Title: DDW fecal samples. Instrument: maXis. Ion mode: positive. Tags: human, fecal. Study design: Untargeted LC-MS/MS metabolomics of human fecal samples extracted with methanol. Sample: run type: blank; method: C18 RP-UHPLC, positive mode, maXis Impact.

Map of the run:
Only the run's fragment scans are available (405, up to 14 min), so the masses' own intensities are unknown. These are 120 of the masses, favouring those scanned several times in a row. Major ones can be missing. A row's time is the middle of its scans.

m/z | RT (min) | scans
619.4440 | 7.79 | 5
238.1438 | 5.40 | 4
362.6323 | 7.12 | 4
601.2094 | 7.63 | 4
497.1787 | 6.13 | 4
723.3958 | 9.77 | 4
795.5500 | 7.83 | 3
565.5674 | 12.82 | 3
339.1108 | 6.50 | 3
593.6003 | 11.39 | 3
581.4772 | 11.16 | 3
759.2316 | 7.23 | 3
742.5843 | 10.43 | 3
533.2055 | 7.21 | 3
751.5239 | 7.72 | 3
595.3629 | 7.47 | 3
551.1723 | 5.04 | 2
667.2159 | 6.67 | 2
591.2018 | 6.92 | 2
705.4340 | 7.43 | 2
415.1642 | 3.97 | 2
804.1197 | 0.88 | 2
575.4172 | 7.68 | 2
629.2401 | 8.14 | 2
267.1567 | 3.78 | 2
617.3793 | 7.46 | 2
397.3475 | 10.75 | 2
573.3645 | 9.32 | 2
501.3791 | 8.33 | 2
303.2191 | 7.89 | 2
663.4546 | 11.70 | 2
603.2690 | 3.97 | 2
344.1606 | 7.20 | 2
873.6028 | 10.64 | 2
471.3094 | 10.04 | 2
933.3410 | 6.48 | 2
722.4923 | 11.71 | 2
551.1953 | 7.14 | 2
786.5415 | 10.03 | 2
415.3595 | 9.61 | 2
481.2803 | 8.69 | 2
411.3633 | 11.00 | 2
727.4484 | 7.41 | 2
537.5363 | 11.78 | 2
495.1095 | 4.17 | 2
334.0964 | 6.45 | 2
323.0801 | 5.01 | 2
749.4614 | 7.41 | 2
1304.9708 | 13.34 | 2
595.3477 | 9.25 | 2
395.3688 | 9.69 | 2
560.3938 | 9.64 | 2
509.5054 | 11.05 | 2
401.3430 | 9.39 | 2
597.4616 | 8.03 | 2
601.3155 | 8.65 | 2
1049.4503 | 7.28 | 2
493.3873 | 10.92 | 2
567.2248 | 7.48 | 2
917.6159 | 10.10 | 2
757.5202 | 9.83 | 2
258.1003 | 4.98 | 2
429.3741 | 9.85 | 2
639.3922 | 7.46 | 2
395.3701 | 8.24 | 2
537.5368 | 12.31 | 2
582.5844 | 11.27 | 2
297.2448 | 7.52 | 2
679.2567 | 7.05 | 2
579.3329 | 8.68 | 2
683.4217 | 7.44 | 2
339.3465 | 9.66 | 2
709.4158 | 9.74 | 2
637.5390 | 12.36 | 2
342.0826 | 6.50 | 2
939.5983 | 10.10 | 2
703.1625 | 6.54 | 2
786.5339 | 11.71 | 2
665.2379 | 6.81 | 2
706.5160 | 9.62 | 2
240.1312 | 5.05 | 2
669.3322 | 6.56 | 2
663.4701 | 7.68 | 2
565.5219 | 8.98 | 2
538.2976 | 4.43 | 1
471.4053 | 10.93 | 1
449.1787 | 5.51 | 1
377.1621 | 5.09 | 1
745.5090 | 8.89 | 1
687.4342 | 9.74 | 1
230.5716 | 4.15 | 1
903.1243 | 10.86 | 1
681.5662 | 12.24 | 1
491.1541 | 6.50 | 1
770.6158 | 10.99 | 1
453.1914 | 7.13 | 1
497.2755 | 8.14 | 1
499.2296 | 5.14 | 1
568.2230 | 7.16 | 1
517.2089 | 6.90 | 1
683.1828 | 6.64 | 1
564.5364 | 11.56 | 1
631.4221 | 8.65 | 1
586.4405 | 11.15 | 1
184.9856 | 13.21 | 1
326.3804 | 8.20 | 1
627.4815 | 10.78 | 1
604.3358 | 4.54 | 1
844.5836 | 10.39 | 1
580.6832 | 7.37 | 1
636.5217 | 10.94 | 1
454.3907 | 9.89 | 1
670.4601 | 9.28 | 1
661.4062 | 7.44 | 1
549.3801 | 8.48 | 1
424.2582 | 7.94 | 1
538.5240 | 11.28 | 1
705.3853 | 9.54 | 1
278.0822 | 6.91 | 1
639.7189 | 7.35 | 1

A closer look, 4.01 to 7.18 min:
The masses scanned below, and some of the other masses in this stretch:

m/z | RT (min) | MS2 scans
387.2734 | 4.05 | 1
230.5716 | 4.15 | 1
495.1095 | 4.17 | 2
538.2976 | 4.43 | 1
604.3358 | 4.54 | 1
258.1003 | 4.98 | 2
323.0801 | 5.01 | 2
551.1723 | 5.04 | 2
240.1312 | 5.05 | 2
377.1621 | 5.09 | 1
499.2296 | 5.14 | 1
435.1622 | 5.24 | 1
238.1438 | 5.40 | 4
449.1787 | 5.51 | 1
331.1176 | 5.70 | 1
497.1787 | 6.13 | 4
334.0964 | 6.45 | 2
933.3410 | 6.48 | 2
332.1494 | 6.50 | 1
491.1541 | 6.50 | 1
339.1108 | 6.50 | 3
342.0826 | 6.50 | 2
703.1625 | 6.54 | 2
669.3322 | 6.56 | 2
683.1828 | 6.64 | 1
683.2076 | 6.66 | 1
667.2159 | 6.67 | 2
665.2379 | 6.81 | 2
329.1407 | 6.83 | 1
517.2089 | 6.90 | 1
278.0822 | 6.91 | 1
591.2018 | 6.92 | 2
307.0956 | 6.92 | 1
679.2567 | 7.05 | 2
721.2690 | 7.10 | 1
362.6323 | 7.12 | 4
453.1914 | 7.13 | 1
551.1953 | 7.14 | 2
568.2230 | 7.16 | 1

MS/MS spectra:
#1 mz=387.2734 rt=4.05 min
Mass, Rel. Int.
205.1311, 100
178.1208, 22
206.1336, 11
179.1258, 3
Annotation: The ion is C20H36N4NaO2+.
Assigned peaks: m/z 178.1208 C9H17NNaO+; m/z 205.1311 C10H18N2NaO+

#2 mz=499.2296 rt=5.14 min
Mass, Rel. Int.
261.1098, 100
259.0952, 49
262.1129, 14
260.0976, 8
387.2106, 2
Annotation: The ion is C26H36NaO8+.
Assigned peaks: m/z 261.1098 C13H18NaO4+

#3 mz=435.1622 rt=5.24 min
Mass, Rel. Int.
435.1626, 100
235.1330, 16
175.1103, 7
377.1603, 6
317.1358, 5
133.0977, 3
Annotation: Ion C20H28NaO9+, likely [M+Na]+ of C20H28O9; structure open.
Assigned peaks: m/z 175.1103 C10H16NaO+; m/z 235.1330 C14H19O3+; m/z 317.1358 C16H22NaO5+; m/z 377.1603 C20H25O7+; m/z 435.1626 C20H28NaO9+ (precursor)

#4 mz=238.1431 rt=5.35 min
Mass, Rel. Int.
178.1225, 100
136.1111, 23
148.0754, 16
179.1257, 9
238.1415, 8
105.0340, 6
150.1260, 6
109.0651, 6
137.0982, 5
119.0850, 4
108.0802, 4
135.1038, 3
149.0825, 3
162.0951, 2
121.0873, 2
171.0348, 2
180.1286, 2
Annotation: Ion C13H20NO3+, likely [M+H]+ of C13H19NO3; structure open.
Assigned peaks: m/z 105.0340 C7H5O+; m/z 109.0651 C7H9O+; m/z 119.0850 C9H11+; m/z 136.1111 C9H14N+; m/z 148.0754 C9H10NO+ (loss of C4H10O2); m/z 178.1225 C11H16NO+ (loss of C2H4O2); m/z 238.1415 C13H20NO3+ (precursor)

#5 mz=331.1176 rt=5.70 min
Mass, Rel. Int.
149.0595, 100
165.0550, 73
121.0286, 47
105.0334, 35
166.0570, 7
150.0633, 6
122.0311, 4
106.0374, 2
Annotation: Ion C18H19O6+, likely [M+H]+ of C18H18O6; structure open. Class: Benzene and substituted derivatives.
Chance of each structure for C18H18O6 [M+H]+: O=C(OCCOCCOC(=O)c1ccc(O)cc1)c1ccccc1 (in silico), p=17%; O=C(OCCOCCOC(=O)c1ccccc1O)c1ccccc1 (in silico), p=6%; other, p=77%
Assigned peaks: m/z 105.0334 C7H5O+; m/z 121.0286 C7H5O2+; m/z 149.0595 C9H9O2+; m/z 165.0550 C9H9O3+

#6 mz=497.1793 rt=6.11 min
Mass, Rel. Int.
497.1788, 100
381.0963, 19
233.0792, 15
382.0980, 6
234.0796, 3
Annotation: Ion C25H30NaO9+, likely [M+Na]+ of C25H30O9; structure open. Class: Benzene and substituted derivatives.
Assigned peaks: m/z 381.0963 C19H18NaO7+; m/z 497.1788 C25H30NaO9+ (precursor)

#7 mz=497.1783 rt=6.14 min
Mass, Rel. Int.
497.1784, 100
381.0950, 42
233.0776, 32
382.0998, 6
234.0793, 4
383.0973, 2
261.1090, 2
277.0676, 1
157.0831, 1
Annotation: Ion C25H30NaO9+, likely [M+Na]+ of C25H30O9; structure open. Class: Benzene and substituted derivatives.
Assigned peaks: m/z 233.0776 C11H14NaO4+; m/z 381.0950 C19H18NaO7+; m/z 497.1784 C25H30NaO9+ (precursor)

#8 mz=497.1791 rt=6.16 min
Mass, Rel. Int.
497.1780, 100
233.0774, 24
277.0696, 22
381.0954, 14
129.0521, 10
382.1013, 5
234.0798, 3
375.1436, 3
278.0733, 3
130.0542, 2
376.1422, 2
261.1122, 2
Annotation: Ion C25H30NaO9+, likely [M+Na]+ of C25H30O9; structure open. Class: Benzene and substituted derivatives.
Assigned peaks: m/z 129.0521 C4H10NaO3+; m/z 233.0774 C11H14NaO4+; m/z 261.1122 C15H17O4+; m/z 381.0954 C19H18NaO7+; m/z 497.1780 C25H30NaO9+ (precursor)

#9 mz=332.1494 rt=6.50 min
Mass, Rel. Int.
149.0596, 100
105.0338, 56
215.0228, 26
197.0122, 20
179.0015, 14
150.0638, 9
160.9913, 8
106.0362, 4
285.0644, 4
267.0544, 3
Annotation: The ion is C18H22NO5+. Class: Benzene and substituted derivatives.
Assigned peaks: m/z 105.0338 C7H5O+; m/z 149.0596 C9H9O2+

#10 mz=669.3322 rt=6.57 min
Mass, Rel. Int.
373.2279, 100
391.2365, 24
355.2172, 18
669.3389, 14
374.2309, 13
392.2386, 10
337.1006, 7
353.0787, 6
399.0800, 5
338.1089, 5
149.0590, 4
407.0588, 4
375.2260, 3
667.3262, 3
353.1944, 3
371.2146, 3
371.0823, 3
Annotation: Level 4: C36H41FN8O4 | [M+H]+.
Assigned peaks: m/z 338.1089 C22H13FN3+; m/z 399.0800 C23H12FN2O4+

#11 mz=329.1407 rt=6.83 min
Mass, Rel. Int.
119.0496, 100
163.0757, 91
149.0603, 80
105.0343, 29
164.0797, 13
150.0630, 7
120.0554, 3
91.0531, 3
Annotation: [M+H]+ of C19H20O5; best candidate, uncertain: 2-(2-benzoyloxyethoxy)ethyl 4-methylbenzoate, Cc1ccc(C(=O)OCCOCCOC(=O)c2ccccc2)cc1. Class: Benzene and substituted derivatives.
Chance of each structure for C19H20O5 [M+H]+: 2-(2-benzoyloxyethoxy)ethyl 4-methylbenzoate, Cc1ccc(C(=O)OCCOCCOC(=O)c2ccccc2)cc1, p=62%; other, p=38%
Assigned peaks: m/z 105.0343 C7H5O+; m/z 119.0496 C8H7O+; m/z 149.0603 C9H9O2+; m/z 163.0757 C10H11O2+

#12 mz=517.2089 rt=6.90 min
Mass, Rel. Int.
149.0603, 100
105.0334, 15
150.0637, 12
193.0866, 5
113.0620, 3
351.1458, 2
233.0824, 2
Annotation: Tentative composition C27H33O10+. Class: Benzene and substituted derivatives.
Assigned peaks: m/z 105.0334 C7H5O+; m/z 149.0603 C9H9O2+; m/z 193.0866 C11H13O3+

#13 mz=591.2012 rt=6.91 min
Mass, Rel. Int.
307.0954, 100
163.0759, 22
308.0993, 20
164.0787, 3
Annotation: The ion is C34H32NaO8+. Class: Benzene and substituted derivatives.
Assigned peaks: m/z 163.0759 C10H11O2+

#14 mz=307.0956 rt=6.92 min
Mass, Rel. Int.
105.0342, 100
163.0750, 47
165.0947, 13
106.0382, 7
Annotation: Likely CC(COC(=O)c1ccccc1)OC(=O)c1ccccc1 (C17H16O4, [M+Na]+). Class: Benzene and substituted derivatives.
Chance of each structure for C17H16O4 [M+Na]+: CC(COC(=O)c1ccccc1)OC(=O)c1ccccc1, p=72%; other, p=28%
Assigned peaks: m/z 105.0342 C7H5O+ benzoyl; m/z 163.0750 C10H11O2+

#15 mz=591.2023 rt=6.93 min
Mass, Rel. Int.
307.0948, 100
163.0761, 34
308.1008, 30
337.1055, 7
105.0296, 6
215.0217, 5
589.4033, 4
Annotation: Comes out with scan 14, and the two masses fit one molecule, C17H16O4, as [M+Na]+ there and [2M+Na]+ here. So this ion is probably C34H32NaO8+.
Assigned peaks: m/z 163.0761 C10H11O2+

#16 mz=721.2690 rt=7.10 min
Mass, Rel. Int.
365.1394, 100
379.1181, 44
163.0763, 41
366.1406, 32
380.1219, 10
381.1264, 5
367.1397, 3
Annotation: Tentative formulas, best first: C35H45O16+ 0.35; C33H46NaO16+ 0.15.

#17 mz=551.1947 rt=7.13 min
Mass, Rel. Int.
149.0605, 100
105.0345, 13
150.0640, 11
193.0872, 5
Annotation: The ion is C30H31O10+. Class: Benzene and substituted derivatives.
Assigned peaks: m/z 105.0345 C7H5O+; m/z 149.0605 C9H9O2+; m/z 193.0872 C11H13O3+

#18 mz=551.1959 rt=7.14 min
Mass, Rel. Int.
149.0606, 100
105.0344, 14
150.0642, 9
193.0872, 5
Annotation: The ion is C30H31O10+. Class: Benzene and substituted derivatives.
Assigned peaks: m/z 105.0344 C7H5O+; m/z 149.0606 C9H9O2+; m/z 193.0872 C11H13O3+

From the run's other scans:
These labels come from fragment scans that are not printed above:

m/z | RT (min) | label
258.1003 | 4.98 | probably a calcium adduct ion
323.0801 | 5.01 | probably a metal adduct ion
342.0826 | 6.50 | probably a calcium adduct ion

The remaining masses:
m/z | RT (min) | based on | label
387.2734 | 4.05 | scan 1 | C20H36N4NaO2+
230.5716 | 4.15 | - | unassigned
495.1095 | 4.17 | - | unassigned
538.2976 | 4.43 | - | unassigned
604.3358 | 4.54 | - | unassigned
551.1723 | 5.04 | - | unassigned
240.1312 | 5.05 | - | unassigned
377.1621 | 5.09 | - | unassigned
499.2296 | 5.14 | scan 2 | C26H36NaO8+
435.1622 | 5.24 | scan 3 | probably C20H28O9 [M+Na]+
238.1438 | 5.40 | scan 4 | probably C13H19NO3 [M+H]+
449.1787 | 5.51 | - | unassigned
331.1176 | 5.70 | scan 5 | probably C18H18O6 [M+H]+
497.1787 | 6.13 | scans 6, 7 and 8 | probably C25H30O9 [M+Na]+
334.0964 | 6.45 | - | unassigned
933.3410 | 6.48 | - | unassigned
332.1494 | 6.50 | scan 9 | C18H22NO5+
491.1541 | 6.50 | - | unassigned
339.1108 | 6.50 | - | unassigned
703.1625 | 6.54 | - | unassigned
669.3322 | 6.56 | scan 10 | probably C36H41FN8O4 [M+H]+
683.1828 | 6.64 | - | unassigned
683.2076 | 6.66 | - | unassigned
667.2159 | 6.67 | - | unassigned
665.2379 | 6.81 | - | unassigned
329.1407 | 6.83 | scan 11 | tentatively 2-(2-benzoyloxyethoxy)ethyl 4-methylbenzoate, C19H20O5 [M+H]+, usually a lab contaminant
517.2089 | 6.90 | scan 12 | tentatively C27H33O10+
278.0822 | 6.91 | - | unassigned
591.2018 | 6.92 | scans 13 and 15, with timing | probably [2M+Na]+ of the molecule that gives 307.0956 (likely CC(COC(=O)c1ccccc1)OC(=O)c1ccccc1), usually a lab contaminant
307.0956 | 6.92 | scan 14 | likely CC(COC(=O)c1ccccc1)OC(=O)c1ccccc1, C17H16O4 [M+Na]+, usually a lab contaminant
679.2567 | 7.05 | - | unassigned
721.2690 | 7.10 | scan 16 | unassigned
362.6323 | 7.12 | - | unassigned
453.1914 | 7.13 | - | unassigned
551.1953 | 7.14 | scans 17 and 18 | C30H31O10+
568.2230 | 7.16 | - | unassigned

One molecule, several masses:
- At 6.92 min, 2 masses probably come from one molecule, likely CC(COC(=O)c1ccccc1)OC(=O)c1ccccc1 (C17H16O4), usually a lab contaminant: 307.0956 [M+Na]+ and 591.2018 [2M+Na]+.